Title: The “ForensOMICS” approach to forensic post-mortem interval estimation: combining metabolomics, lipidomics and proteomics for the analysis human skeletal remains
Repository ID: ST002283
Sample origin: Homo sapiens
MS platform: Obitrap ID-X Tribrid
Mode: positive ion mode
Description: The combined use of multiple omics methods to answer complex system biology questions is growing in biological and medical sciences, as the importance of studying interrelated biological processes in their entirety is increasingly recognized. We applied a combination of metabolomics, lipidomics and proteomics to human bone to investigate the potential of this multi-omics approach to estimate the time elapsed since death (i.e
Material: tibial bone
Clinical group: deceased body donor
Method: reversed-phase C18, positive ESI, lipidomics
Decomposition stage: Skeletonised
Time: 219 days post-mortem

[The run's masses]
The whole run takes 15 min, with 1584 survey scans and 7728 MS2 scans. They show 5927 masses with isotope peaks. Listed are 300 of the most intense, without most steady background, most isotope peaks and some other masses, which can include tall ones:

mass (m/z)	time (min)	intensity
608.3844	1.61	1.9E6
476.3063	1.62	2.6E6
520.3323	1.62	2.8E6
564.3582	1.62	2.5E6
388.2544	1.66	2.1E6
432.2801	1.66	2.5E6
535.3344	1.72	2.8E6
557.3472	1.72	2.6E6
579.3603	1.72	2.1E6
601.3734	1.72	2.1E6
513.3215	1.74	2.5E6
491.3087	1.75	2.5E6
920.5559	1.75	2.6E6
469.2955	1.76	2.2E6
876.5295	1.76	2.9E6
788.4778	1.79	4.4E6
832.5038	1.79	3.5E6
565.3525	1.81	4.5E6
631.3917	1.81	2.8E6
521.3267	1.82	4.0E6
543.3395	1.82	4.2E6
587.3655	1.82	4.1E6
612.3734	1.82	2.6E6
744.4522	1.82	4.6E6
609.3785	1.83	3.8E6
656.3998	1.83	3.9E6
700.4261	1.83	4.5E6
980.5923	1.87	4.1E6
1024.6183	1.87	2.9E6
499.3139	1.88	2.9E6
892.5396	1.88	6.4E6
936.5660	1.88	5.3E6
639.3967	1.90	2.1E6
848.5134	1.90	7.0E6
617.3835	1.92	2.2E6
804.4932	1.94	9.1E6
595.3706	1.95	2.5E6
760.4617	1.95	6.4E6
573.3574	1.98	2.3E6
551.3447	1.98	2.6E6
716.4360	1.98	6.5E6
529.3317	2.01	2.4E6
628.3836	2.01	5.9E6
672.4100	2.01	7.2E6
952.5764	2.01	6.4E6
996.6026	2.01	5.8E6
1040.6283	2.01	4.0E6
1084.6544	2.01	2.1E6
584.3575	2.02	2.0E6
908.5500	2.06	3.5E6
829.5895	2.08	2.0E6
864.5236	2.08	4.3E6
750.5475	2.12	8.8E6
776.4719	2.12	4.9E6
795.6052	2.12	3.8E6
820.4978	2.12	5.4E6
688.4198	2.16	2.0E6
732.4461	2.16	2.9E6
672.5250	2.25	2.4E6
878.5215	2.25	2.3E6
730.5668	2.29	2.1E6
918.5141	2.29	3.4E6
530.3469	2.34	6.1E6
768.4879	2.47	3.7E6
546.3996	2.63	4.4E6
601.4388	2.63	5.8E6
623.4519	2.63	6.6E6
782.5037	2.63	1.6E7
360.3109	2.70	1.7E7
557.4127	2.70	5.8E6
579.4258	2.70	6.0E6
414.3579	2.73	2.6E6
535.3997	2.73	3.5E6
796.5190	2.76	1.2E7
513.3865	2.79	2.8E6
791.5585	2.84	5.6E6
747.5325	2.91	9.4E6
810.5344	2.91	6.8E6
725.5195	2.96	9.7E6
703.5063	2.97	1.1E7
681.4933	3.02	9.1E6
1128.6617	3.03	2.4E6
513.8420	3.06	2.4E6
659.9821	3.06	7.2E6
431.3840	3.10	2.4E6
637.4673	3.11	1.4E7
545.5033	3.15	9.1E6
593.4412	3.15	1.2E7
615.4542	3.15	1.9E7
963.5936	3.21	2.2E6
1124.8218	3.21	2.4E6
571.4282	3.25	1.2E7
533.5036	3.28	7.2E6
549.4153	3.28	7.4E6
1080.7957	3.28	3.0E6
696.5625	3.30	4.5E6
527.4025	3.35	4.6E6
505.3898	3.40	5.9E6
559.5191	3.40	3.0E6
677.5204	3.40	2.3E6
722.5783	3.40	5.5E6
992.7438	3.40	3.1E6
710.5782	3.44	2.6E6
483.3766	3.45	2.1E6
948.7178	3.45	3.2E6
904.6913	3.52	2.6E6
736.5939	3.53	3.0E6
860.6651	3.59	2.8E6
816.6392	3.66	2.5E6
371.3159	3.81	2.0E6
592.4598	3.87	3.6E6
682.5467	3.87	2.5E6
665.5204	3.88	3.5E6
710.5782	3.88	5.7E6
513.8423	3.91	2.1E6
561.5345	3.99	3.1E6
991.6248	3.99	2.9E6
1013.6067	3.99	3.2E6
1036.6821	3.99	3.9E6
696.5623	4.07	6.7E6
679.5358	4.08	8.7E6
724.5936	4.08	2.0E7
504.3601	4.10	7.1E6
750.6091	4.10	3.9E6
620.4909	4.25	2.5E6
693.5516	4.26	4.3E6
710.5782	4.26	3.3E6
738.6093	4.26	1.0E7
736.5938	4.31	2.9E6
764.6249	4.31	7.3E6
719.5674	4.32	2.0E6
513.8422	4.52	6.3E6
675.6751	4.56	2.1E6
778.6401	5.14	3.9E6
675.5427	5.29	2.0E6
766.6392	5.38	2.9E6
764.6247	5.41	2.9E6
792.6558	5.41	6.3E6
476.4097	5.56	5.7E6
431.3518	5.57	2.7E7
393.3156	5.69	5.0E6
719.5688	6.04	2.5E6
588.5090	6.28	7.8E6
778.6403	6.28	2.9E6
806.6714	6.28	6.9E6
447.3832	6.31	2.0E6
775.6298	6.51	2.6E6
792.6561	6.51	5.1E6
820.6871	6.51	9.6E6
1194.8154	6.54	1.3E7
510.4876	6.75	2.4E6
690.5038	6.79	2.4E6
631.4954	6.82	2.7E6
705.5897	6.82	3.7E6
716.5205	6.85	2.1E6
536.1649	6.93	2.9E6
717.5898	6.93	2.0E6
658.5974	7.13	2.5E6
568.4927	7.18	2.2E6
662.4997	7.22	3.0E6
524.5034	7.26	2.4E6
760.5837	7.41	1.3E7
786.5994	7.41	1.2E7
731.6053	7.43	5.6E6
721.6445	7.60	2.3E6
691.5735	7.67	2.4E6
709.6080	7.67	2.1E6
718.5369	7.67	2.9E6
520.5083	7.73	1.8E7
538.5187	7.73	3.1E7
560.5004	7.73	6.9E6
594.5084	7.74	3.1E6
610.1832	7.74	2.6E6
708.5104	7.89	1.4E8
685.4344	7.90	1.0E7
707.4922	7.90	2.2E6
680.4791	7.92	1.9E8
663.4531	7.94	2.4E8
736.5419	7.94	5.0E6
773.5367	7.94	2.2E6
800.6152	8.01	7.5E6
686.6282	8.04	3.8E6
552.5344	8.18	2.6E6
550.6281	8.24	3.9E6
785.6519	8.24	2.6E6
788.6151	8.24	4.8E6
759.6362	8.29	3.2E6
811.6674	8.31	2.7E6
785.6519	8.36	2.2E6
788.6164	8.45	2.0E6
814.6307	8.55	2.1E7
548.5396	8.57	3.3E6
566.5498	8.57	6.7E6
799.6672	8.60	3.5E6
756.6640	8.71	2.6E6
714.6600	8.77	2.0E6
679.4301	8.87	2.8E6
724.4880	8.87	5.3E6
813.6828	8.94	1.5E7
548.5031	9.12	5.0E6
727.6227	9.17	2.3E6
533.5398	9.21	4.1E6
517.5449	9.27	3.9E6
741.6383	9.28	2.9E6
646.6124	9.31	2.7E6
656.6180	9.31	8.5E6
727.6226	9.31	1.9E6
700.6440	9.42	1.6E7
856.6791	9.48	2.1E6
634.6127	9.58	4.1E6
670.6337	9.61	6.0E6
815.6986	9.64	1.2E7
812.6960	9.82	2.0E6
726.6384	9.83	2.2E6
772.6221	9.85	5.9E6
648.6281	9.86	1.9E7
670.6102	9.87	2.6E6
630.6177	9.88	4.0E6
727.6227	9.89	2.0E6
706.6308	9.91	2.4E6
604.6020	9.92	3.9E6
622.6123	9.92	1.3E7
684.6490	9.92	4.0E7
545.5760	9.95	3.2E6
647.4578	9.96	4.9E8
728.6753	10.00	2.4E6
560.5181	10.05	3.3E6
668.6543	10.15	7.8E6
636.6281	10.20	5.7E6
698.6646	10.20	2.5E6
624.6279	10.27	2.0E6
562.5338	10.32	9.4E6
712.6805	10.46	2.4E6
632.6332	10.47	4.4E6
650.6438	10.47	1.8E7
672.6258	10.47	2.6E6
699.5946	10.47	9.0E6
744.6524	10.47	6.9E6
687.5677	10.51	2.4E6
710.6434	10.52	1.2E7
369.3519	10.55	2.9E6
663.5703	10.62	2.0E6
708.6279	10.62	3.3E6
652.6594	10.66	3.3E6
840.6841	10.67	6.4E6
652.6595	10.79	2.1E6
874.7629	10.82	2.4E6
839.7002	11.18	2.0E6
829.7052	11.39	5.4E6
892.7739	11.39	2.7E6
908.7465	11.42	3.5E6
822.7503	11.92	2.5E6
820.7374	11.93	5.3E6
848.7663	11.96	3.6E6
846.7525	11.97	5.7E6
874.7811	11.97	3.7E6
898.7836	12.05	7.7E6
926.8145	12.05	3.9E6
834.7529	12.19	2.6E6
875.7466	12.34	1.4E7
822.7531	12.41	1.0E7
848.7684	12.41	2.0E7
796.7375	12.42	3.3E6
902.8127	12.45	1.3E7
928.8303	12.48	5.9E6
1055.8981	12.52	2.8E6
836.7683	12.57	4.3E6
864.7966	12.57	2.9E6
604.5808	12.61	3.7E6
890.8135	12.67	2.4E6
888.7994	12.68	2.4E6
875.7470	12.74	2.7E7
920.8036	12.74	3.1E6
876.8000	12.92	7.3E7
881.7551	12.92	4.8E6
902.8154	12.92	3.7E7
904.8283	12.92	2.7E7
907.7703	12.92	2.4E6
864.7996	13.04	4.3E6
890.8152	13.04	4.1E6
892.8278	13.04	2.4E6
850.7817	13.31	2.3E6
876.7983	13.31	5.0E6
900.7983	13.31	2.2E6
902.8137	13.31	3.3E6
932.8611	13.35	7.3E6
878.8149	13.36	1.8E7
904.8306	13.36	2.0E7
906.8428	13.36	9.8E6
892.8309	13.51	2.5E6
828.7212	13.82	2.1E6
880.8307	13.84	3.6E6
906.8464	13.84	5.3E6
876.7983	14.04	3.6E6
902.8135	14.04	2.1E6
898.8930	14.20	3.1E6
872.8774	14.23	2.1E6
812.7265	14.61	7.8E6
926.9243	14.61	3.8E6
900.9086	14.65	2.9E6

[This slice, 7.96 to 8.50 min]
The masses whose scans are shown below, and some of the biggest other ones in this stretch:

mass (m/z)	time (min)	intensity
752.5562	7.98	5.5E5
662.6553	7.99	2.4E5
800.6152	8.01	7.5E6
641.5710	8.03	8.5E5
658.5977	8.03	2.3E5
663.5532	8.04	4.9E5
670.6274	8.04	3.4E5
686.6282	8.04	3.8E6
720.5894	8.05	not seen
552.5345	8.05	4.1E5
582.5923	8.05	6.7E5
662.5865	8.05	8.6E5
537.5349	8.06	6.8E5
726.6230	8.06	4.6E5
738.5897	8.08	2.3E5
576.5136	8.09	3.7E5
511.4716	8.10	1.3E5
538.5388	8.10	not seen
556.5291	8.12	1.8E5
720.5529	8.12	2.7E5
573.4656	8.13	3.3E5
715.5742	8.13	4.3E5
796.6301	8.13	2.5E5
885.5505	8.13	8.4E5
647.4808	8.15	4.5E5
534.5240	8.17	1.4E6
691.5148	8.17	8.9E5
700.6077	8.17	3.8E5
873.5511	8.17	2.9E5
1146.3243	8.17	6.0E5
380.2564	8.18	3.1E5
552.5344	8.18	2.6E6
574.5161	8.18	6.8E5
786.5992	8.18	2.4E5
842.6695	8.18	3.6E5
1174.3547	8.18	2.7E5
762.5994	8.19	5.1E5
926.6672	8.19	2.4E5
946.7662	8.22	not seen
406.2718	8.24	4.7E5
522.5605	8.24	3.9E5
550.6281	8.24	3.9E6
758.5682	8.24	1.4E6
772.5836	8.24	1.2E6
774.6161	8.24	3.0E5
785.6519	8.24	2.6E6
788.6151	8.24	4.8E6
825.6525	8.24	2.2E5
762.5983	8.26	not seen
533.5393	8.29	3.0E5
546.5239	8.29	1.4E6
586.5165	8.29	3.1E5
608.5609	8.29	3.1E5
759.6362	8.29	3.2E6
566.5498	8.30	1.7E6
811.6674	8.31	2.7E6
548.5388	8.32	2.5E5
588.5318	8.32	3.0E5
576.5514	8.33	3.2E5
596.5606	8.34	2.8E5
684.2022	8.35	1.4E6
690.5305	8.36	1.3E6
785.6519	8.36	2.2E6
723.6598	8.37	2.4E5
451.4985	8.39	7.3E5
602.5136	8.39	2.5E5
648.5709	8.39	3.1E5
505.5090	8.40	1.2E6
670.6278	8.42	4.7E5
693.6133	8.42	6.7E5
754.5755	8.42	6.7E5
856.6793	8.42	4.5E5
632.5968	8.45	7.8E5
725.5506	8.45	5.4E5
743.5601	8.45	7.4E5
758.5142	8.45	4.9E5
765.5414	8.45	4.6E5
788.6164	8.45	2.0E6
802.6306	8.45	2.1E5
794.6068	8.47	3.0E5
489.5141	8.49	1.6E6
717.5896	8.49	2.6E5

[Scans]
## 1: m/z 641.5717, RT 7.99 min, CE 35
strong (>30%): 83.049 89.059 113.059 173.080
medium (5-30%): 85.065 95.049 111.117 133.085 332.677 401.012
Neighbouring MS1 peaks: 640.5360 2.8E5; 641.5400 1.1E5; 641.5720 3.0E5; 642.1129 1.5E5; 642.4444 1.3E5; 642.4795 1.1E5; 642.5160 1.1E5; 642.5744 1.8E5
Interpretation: Ion formula probably C39H77O6+. Confidence 0.61.
Annotated peaks: m/z 83.049 C5H7O+ | m/z 85.065 C5H9O+ | m/z 95.049 C6H7O+ | m/z 111.117 C8H15+ | m/z 113.059 C6H9O2+ | m/z 173.080 C8H13O4+

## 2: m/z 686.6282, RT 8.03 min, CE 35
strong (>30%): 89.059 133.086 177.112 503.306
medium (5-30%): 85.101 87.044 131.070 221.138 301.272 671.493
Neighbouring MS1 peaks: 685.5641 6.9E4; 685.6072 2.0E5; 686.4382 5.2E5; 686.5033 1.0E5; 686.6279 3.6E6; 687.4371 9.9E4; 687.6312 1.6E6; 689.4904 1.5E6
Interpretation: Low-mass fragments fit 131.070 C6H11O3+, 89.059 C4H9O2+, 87.044 C4H7O2+, 85.101 C6H13+. No formula scored well. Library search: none.

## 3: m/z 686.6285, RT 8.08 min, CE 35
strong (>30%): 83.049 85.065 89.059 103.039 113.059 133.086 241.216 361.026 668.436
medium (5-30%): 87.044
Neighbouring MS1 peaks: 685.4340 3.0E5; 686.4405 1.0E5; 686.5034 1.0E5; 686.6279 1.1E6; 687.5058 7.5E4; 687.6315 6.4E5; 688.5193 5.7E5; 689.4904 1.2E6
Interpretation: Low-mass fragments fit 113.059 C6H9O2+, 103.039 C4H7O3+, 89.059 C4H9O2+, 87.044 C4H7O2+, 85.065 C5H9O+, 83.049 C5H7O+. No formula scored well. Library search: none.

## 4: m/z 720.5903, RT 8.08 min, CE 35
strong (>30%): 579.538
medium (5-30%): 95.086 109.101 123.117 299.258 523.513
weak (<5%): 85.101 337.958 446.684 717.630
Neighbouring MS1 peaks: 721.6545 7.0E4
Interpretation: Ion formula C40H83NO7P+; adduct and structure open. This scan alone may not settle the call.

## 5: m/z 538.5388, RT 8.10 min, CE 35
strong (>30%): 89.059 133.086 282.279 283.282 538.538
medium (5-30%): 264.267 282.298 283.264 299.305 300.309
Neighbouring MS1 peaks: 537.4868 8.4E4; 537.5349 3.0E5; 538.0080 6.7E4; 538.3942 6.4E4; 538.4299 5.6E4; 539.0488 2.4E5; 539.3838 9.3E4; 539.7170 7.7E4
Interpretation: [M+H]+ of C34H68N2O2; a weak lead is N-[2-(hexadecanoylamino)ethyl]hexadecanamide, CCCCCCCCCCCCCCCC(=O)NCCNC(=O)CCCCCCCCCCCCCCC or something close to it. The selected precursor is its M+1 isotope peak. Confidence 0.62.

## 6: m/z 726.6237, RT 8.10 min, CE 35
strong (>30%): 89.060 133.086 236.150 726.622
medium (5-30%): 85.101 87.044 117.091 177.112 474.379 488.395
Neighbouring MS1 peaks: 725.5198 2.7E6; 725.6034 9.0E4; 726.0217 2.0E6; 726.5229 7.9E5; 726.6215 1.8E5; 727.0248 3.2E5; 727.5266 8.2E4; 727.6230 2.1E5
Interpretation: Low-mass fragments fit 117.091 C6H13O2+, 89.060 C4H9O2+, 87.044 C4H7O2+, 85.101 C6H13+. No formula scored well. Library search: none. The spectrum may be mixed.

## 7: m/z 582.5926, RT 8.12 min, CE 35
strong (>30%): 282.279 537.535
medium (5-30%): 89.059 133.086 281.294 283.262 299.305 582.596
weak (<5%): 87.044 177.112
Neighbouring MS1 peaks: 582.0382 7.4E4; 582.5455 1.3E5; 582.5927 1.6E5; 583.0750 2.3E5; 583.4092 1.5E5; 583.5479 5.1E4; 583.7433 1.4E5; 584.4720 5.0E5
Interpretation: Ion formula probably C36H76N3O2+. Confidence 0.58. The spectrum may be mixed.
Annotated peaks: m/z 281.294 C18H37N2+ | m/z 282.279 C18H36NO+ | m/z 283.262 C18H35O2+ | m/z 299.305 C18H39N2O+ | m/z 537.535 C34H69N2O2+ loss of C2H7N | m/z 582.596 C36H76N3O2+ precursor
Possible structures for C36H72N2O2 [M+NH4]+ (probability): N-[2-(hexadecanoylamino)ethyl]octadecanamide, CCCCCCCCCCCCCCCCCC(=O)NCCNC(=O)CCCCCCCCCCCCCCC: 16% | something else: 84%

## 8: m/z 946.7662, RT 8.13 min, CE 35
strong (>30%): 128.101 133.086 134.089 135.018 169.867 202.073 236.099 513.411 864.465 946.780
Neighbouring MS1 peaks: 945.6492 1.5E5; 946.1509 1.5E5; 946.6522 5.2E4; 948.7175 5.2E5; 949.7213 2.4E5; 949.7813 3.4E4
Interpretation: Ion formula probably C57H104NO9+. This scan alone may not settle the call. Much of the strong signal is not assigned to this ion.

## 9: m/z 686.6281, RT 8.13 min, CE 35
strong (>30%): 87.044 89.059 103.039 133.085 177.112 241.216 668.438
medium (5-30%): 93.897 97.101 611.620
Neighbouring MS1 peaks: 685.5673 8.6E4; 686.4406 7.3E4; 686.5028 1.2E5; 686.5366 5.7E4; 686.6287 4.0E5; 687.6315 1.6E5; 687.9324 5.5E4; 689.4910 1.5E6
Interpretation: Low-mass fragments fit 103.039 C4H7O3+, 97.101 C7H13+, 89.059 C4H9O2+, 87.044 C4H7O2+. No formula scored well. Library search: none.

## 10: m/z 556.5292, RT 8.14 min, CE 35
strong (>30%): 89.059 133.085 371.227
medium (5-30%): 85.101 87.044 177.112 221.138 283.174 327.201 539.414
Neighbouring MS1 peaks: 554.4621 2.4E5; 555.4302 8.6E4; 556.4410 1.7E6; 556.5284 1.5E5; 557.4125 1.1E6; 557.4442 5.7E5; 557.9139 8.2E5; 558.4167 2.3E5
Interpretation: Ion formula probably C34H70NO4+. Confidence 0.66. The spectrum may be mixed.
Annotated peaks: m/z 85.101 C6H13+ | m/z 87.044 C4H7O2+

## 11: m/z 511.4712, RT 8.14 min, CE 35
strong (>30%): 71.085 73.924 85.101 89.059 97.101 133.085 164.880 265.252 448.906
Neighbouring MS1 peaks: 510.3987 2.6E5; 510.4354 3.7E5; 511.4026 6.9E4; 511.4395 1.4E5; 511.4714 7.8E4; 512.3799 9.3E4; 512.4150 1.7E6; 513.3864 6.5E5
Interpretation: Ion formula probably C32H63O4+. Confidence 0.87. The spectrum may be mixed.
Annotated peaks: m/z 71.085 C5H11+ | m/z 85.101 C6H13+ | m/z 97.101 C7H13+ | m/z 265.252 C18H33O+

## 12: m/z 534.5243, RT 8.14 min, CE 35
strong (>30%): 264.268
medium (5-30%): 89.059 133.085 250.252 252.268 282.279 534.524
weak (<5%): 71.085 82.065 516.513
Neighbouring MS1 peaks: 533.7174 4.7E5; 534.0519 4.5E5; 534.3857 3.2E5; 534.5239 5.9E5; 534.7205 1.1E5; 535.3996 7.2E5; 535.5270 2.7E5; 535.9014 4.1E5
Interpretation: Ion formula C35H68NO2+; adduct and structure open. Confidence 1.00.
Annotated peaks: m/z 250.252 C17H32N+ | m/z 252.268 C17H34N+ | m/z 264.268 C18H34N+ | m/z 282.279 C18H36NO+ | m/z 516.513 C35H66NO+ loss of H2O | m/z 534.524 C35H68NO2+ precursor

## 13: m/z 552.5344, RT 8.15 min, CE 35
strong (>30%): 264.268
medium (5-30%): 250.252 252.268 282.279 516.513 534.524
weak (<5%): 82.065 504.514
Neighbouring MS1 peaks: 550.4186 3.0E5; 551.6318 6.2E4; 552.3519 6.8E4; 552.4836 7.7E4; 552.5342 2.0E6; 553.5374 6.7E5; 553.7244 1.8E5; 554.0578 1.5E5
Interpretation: Lipid: Cer 18:1;O2/17:0 (C35H69NO3, [M+H]+).
Annotated peaks: m/z 250.252 C17H32N+ | m/z 252.268 C17H34N+ | m/z 264.268 C18H34N+ | m/z 282.279 C18H36NO+ | m/z 516.513 C35H66NO+ loss of 2 H2O | m/z 534.524 C35H68NO2+ loss of H2O

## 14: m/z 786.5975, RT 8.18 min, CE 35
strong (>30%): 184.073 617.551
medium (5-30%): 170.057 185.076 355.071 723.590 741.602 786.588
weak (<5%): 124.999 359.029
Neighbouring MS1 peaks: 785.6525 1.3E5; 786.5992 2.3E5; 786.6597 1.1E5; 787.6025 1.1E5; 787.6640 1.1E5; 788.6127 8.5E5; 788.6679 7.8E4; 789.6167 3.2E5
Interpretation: Fragments are those of a phosphatidylcholine. Mass fits PC 36:2, C44H84NO8P, as [M+H]+. Only the total of carbons and double bonds is known.
Annotated peaks: m/z 124.999 C2H6O4P+ | m/z 170.057 C4H13NO4P+ | m/z 184.073 C5H15NO4P+

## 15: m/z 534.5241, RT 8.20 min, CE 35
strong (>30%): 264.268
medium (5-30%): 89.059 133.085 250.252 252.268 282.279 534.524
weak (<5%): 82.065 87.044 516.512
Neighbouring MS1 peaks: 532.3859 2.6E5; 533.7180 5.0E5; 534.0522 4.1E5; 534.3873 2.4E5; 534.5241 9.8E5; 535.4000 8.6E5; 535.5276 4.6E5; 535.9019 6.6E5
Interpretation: Appears at about the same time as scan 13, and together they fit one molecule, C35H69NO3, as [M+H]+ there and [M+H-H2O]+ here. The ion is then C35H68NO2+.
Annotated peaks: m/z 82.065 C5H8N+ | m/z 87.044 C4H7O2+ | m/z 250.252 C17H32N+ | m/z 252.268 C17H34N+ | m/z 264.268 C18H34N+ | m/z 282.279 C18H36NO+ | m/z 516.512 C35H66NO+ loss of H2O | m/z 534.524 C35H68NO2+ precursor

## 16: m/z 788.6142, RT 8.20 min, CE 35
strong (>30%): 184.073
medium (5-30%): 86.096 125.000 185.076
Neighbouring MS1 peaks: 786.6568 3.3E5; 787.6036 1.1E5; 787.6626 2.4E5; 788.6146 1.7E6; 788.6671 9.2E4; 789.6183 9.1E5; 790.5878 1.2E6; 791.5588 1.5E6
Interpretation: Level 3: PC 36:1 | C44H86NO8P | [M+H]+.
Annotated peaks: m/z 86.096 C5H12N+ | m/z 125.000 C2H6O4P+ | m/z 184.073 C5H15NO4P+

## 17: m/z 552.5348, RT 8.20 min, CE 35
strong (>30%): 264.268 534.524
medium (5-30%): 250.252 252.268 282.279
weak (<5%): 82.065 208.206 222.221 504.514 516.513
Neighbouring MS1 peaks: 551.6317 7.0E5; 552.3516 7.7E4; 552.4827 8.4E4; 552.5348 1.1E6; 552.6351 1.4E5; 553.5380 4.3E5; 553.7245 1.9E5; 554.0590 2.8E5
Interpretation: The fragments point to ceramide: Cer 18:1;O2/17:0, C35H69NO3, [M+H]+. Double-bond positions are not determined.
Annotated peaks: m/z 250.252 C17H32N+ | m/z 252.268 C17H34N+ | m/z 264.268 C18H34N+ | m/z 282.279 C18H36NO+ | m/z 516.513 C35H66NO+ loss of 2 H2O | m/z 534.524 C35H68NO2+ loss of H2O

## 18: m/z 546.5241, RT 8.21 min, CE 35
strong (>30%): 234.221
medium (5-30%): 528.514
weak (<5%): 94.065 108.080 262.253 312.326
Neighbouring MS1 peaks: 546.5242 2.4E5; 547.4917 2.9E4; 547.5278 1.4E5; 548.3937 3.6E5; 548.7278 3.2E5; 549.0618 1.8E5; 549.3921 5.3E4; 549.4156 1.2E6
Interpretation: Ion formula C36H68NO2+; adduct and structure open. Confidence 0.99.
Annotated peaks: m/z 234.221 C16H28N+ | m/z 528.514 C36H66NO+ loss of H2O

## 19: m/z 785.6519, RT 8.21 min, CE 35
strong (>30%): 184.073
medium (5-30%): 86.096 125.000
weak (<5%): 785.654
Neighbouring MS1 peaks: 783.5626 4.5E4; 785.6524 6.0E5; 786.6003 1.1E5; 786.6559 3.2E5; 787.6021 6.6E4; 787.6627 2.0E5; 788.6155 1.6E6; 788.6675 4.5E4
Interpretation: [M+H]+ of SM 40:2;O2, C45H89N2O6P. Confidence 0.97.
Annotated peaks: m/z 86.096 C5H12N+ | m/z 125.000 C2H6O4P+ | m/z 184.073 C5H15NO4P+ | m/z 785.654 C45H90N2O6P+ precursor

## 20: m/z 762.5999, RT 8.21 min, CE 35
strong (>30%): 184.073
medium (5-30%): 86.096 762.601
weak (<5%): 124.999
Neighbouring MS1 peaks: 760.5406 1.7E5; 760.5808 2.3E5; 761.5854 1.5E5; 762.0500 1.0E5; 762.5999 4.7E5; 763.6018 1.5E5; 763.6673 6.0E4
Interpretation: PC 34:0, C42H84NO8P, [M+H]+; phosphatidylcholine by its class-specific fragments. Sum composition; the individual chains are not resolved.
Annotated peaks: m/z 86.096 C5H12N+ | m/z 124.999 C2H6O4P+ | m/z 184.073 C5H15NO4P+ | m/z 762.601 C42H85NO8P+ precursor

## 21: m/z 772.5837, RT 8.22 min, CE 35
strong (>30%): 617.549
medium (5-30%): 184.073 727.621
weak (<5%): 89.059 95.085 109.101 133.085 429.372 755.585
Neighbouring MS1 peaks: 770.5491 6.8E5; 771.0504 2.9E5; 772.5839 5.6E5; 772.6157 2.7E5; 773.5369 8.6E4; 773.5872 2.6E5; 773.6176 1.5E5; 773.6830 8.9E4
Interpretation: Ion formula C43H83NO8P+; adduct and structure open. Confidence 0.99. Likely class: Glycerophospholipids.
Annotated peaks: m/z 95.085 C7H11+ | m/z 184.073 C5H15NO4P+ | m/z 617.549 C40H73O4+

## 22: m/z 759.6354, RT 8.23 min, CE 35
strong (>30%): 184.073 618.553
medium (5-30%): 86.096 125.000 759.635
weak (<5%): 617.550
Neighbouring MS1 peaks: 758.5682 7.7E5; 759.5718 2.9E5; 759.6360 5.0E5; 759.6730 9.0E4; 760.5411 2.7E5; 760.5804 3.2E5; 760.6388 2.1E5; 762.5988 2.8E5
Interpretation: [M+H]+ of SM 38:1;O2, C43H87N2O6P (rule-based lipid annotation).
Annotated peaks: m/z 86.096 C5H12N+ | m/z 125.000 C2H6O4P+ | m/z 184.073 C5H15NO4P+ | m/z 759.635 C43H88N2O6P+ precursor

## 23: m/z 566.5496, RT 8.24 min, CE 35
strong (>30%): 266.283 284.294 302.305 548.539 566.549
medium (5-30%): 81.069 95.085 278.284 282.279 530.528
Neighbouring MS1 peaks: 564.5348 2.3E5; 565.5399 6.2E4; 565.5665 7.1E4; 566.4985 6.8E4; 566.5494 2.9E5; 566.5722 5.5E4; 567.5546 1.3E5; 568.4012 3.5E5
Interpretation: Likely formula C36H71NO3 ([M+H]+, ion C36H72NO3+). Confidence 0.96.
Annotated peaks: m/z 81.069 C6H9+ | m/z 95.085 C7H11+ | m/z 266.283 C18H36N+ | m/z 278.284 C19H36N+ | m/z 282.279 C18H36NO+ | m/z 284.294 C18H38NO+ | m/z 302.305 C18H40NO2+ | m/z 530.528 C36H68NO+ loss of 2 H2O | m/z 548.539 C36H70NO2+ loss of H2O | m/z 566.549 C36H72NO3+ precursor

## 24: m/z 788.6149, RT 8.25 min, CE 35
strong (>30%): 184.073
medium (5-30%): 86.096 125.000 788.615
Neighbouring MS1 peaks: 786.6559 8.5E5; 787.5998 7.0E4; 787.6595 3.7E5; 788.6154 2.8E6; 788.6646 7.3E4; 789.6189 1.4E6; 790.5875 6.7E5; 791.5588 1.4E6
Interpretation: [M+H]+ of PC 36:1, C44H86NO8P. Confidence 0.95.
Annotated peaks: m/z 86.096 C5H12N+ | m/z 125.000 C2H6O4P+ | m/z 184.073 C5H15NO4P+ | m/z 788.615 C44H87NO8P+ precursor

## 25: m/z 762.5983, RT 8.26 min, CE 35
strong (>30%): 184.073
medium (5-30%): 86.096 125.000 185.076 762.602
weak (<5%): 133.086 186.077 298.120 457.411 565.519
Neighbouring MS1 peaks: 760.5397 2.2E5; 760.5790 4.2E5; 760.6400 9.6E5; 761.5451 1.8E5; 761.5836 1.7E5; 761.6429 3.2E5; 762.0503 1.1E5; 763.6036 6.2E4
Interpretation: phosphatidylcholine; PC 34:0; C42H84NO8P; [M+H]+. Sum composition; the individual chains are not resolved.
Annotated peaks: m/z 86.096 C5H12N+ | m/z 125.000 C2H6O4P+ | m/z 184.073 C5H15NO4P+ | m/z 762.602 C42H85NO8P+ precursor

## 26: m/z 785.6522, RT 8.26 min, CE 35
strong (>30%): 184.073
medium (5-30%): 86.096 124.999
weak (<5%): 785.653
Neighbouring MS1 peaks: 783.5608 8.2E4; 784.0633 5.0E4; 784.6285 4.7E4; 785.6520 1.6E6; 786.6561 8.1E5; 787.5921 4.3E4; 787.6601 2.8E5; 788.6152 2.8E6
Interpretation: [M+H]+ of SM 40:2;O2, C45H89N2O6P. Confidence 0.97.
Annotated peaks: m/z 86.096 C5H12N+ | m/z 124.999 C2H6O4P+ | m/z 184.073 C5H15NO4P+ | m/z 785.653 C45H90N2O6P+ precursor

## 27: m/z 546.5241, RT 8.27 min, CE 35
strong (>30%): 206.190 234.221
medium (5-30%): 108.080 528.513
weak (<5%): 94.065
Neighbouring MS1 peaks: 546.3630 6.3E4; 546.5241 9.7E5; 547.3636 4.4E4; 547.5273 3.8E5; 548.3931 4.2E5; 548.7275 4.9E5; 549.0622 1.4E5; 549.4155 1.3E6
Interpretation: Ion formula C36H68NO2+; adduct and structure open. Confidence 1.00. Likely class: Fatty Acyls.
Annotated peaks: m/z 94.065 C6H8N+ | m/z 108.080 C7H10N+ | m/z 206.190 C14H24N+ | m/z 234.221 C16H28N+ | m/z 528.513 C36H66NO+ loss of H2O

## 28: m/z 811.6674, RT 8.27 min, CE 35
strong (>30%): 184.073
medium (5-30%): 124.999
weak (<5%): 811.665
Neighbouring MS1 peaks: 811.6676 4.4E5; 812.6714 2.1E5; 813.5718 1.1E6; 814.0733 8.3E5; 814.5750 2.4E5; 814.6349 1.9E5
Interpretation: Likely formula C47H91N2O6P ([M+H]+, ion C47H92N2O6P+). Confidence 0.97.
Annotated peaks: m/z 124.999 C2H6O4P+ | m/z 184.073 C5H15NO4P+ | m/z 811.665 C47H92N2O6P+ precursor

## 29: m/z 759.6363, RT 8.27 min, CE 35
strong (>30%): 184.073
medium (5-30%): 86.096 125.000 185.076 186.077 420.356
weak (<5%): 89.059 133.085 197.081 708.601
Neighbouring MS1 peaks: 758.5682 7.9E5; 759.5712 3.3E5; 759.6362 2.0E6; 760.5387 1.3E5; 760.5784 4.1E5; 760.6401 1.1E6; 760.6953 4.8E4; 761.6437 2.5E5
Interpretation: sphingomyelin; SM 38:1;O2; C43H87N2O6P; [M+H]+. Only the total of carbons and double bonds is known.
Annotated peaks: m/z 86.096 C5H12N+ | m/z 125.000 C2H6O4P+ | m/z 184.073 C5H15NO4P+

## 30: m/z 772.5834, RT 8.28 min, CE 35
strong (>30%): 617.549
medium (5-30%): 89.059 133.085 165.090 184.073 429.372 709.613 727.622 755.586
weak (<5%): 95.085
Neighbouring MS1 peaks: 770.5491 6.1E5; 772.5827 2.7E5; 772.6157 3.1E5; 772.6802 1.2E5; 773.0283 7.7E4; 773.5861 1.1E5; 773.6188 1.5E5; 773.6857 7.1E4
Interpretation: Ion formula C43H83NO8P+; adduct and structure open. Confidence 0.99. Likely class: Glycerophospholipids.
Annotated peaks: m/z 95.085 C7H11+ | m/z 165.090 C10H13O2+ | m/z 184.073 C5H15NO4P+ | m/z 429.372 C29H49O2+ | m/z 617.549 C40H73O4+

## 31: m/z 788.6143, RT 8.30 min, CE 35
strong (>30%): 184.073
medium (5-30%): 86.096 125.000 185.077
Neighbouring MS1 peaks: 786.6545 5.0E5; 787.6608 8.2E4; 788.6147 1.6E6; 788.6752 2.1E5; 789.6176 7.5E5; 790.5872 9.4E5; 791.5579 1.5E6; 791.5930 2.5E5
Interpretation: Fragments are those of a phosphatidylcholine. Mass fits PC 36:1, C44H86NO8P, as [M+H]+.
Annotated peaks: m/z 86.096 C5H12N+ | m/z 125.000 C2H6O4P+ | m/z 184.073 C5H15NO4P+

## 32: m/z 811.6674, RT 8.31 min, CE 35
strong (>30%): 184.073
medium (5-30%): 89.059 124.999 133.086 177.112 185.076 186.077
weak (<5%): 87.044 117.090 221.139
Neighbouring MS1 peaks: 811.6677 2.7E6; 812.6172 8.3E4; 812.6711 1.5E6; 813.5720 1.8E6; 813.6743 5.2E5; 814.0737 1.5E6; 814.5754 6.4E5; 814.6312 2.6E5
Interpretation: [M+H]+ of SM 42:3;O2, C47H91N2O6P (rule-based lipid annotation). Only the total of carbons and double bonds is known.
Annotated peaks: m/z 124.999 C2H6O4P+ | m/z 184.073 C5H15NO4P+

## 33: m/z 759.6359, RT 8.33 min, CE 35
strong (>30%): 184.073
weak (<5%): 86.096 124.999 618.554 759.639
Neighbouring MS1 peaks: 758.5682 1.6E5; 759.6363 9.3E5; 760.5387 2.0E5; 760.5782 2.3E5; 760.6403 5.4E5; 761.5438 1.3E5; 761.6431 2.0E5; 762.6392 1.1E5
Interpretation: [M+H]+ of SM 38:1;O2, C43H87N2O6P. Confidence 1.00.
Annotated peaks: m/z 86.096 C5H12N+ | m/z 124.999 C2H6O4P+ | m/z 184.073 C5H15NO4P+ | m/z 759.639 C43H88N2O6P+ precursor

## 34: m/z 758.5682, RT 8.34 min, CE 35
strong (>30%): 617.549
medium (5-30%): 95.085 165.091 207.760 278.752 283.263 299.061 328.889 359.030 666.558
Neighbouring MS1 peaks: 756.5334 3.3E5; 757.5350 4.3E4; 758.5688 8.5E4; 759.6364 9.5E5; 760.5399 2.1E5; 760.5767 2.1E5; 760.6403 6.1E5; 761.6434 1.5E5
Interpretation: PE 37:2, C42H80NO8P, [M+H]+; phosphatidylethanolamine by its class-specific fragments.
Annotated peaks: m/z 95.085 C7H11+ | m/z 165.091 C10H13O2+ | m/z 283.263 C18H35O2+ | m/z 617.549 C40H73O4+ | m/z 666.558 C40H77NO4P+ loss of C2H4O4

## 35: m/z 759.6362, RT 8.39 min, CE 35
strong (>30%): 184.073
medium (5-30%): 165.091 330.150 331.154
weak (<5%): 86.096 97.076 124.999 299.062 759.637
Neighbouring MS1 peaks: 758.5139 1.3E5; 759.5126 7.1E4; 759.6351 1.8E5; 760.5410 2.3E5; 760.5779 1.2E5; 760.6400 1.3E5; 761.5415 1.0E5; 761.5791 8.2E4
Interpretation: SM 38:1;O2, C43H87N2O6P, [M+H]+; sphingomyelin by its class-specific fragments. Only the total of carbons and double bonds is known.
Annotated peaks: m/z 86.096 C5H12N+ | m/z 165.091 C10H13O2+ | m/z 184.073 C5H15NO4P+ | m/z 759.637 C43H88N2O6P+ precursor

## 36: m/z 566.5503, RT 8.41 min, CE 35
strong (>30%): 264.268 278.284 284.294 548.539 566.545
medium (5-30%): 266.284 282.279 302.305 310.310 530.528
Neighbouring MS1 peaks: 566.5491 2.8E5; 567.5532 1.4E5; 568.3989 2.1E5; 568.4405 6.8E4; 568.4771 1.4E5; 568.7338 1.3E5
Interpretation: Lipid: Cer 36:1;O2 (C36H71NO3, [M+H]+). Sum composition; the individual chains are not resolved.
Annotated peaks: m/z 264.268 C18H34N+ | m/z 266.284 C18H36N+ | m/z 278.284 C19H36N+ | m/z 282.279 C18H36NO+ | m/z 284.294 C18H38NO+ | m/z 302.305 C18H40NO2+ | m/z 310.310 C20H40NO+ | m/z 530.528 C36H68NO+ loss of 2 H2O | m/z 548.539 C36H70NO2+ loss of H2O | m/z 566.545 C36H72NO3+ precursor

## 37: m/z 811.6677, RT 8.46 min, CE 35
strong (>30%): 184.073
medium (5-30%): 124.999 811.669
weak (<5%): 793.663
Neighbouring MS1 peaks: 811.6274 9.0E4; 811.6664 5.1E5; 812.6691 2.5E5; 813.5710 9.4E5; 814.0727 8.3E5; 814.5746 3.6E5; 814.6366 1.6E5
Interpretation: Level 3: SM 42:3;O2 | C47H91N2O6P | [M+H]+. Sum composition; the individual chains are not resolved.
Annotated peaks: m/z 124.999 C2H6O4P+ | m/z 184.073 C5H15NO4P+ | m/z 811.669 C47H92N2O6P+ precursor

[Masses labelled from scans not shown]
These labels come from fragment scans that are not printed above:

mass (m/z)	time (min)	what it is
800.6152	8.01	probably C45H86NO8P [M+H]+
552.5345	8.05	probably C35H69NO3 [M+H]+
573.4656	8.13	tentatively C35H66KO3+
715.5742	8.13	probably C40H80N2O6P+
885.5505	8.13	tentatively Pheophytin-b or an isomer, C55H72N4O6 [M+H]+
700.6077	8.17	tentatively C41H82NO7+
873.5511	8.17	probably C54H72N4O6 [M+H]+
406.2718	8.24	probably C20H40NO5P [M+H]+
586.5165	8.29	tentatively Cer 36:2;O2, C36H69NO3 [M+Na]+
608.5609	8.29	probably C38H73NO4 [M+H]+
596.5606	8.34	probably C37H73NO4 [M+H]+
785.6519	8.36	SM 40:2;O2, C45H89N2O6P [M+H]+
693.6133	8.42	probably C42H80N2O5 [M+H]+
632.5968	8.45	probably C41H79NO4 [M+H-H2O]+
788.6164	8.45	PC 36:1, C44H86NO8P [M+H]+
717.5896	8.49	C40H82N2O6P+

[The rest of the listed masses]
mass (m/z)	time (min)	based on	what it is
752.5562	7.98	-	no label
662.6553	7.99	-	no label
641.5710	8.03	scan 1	tentatively C39H77O6+, which with 663.5532 and 658.5977 fits [M+H]+ of C39H76O6
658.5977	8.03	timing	probably [M+NH4]+ of the molecule that gives 641.5710 (tentatively C39H76O6)
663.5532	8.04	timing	probably [M+Na]+ of the molecule that gives 641.5710 (tentatively C39H76O6)
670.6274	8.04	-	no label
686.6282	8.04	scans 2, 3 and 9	no label
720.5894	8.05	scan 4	probably C40H83NO7P+ (not in the survey scan, so doubtful)
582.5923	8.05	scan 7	tentatively C36H76N3O2+ (the spectrum may be mixed)
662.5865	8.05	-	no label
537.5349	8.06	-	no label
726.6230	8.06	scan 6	no label
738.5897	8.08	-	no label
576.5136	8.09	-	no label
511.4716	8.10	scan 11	tentatively C32H63O4+ (the spectrum may be mixed)
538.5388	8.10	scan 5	perhaps an isotope peak of C34H69N2O2+ (not in the survey scan, so doubtful)
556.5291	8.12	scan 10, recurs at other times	tentatively C34H70NO4+ (the spectrum may be mixed) (perhaps background, or a peak's tail)
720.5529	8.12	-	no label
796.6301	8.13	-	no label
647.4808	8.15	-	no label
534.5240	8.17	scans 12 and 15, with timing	probably [M+H-H2O]+ of the molecule that gives 552.5344 (Cer 18:1;O2/17:0)
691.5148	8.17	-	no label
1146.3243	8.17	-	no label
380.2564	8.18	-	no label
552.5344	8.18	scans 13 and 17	Cer 18:1;O2/17:0, C35H69NO3 [M+H]+
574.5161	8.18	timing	probably [M+Na]+ of the molecule that gives 552.5344 (Cer 18:1;O2/17:0)
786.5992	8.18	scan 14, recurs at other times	PC 36:2, C44H84NO8P [M+H]+ (perhaps background, or a peak's tail)
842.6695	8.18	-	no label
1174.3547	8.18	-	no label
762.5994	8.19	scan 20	PC 34:0, C42H84NO8P [M+H]+
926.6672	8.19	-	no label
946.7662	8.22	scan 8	tentatively C57H104NO9+ (the spectrum may be mixed) (not in the survey scan, so doubtful)
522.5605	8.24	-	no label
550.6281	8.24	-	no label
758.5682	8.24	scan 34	PE 37:2, C42H80NO8P [M+H]+
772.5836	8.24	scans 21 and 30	C43H83NO8P+
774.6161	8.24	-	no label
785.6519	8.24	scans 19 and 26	SM 40:2;O2, C45H89N2O6P [M+H]+
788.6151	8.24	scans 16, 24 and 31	PC 36:1, C44H86NO8P [M+H]+
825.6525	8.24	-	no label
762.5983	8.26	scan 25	PC 34:0, C42H84NO8P [M+H]+ (not in the survey scan, so doubtful)
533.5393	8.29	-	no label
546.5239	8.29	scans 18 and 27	C36H68NO2+
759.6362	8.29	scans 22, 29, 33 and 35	SM 38:1;O2, C43H87N2O6P [M+H]+
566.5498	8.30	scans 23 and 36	Cer 36:1;O2, C36H71NO3 [M+H]+
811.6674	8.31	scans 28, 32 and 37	SM 42:3;O2, C47H91N2O6P [M+H]+
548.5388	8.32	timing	probably [M+H-H2O]+ of the molecule that gives 566.5498 (Cer 36:1;O2)
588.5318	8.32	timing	probably [M+Na]+ of the molecule that gives 566.5498 (Cer 36:1;O2)
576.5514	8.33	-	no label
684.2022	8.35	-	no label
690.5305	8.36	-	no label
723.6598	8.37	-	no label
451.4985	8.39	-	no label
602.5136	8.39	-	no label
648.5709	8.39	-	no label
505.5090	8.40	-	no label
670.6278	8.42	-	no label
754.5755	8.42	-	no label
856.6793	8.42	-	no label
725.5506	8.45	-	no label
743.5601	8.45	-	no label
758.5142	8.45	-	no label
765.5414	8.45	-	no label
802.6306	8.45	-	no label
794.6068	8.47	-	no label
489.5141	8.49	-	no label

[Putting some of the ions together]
- At 8.03 min, 3 masses probably come from one molecule, C39H76O6: 641.5710 [M+H]+, 663.5532 [M+Na]+ and 658.5977 [M+NH4]+.
- At 8.18 min, 3 masses probably come from one molecule, Cer 18:1;O2/17:0 (C35H69NO3): 552.5344 [M+H]+, 574.5161 [M+Na]+ and 534.5240 [M+H-H2O]+.
- At 8.30 min, 3 masses probably come from one molecule, Cer 36:1;O2 (C36H71NO3): 566.5498 [M+H]+, 588.5318 [M+Na]+ and 548.5388 [M+H-H2O]+.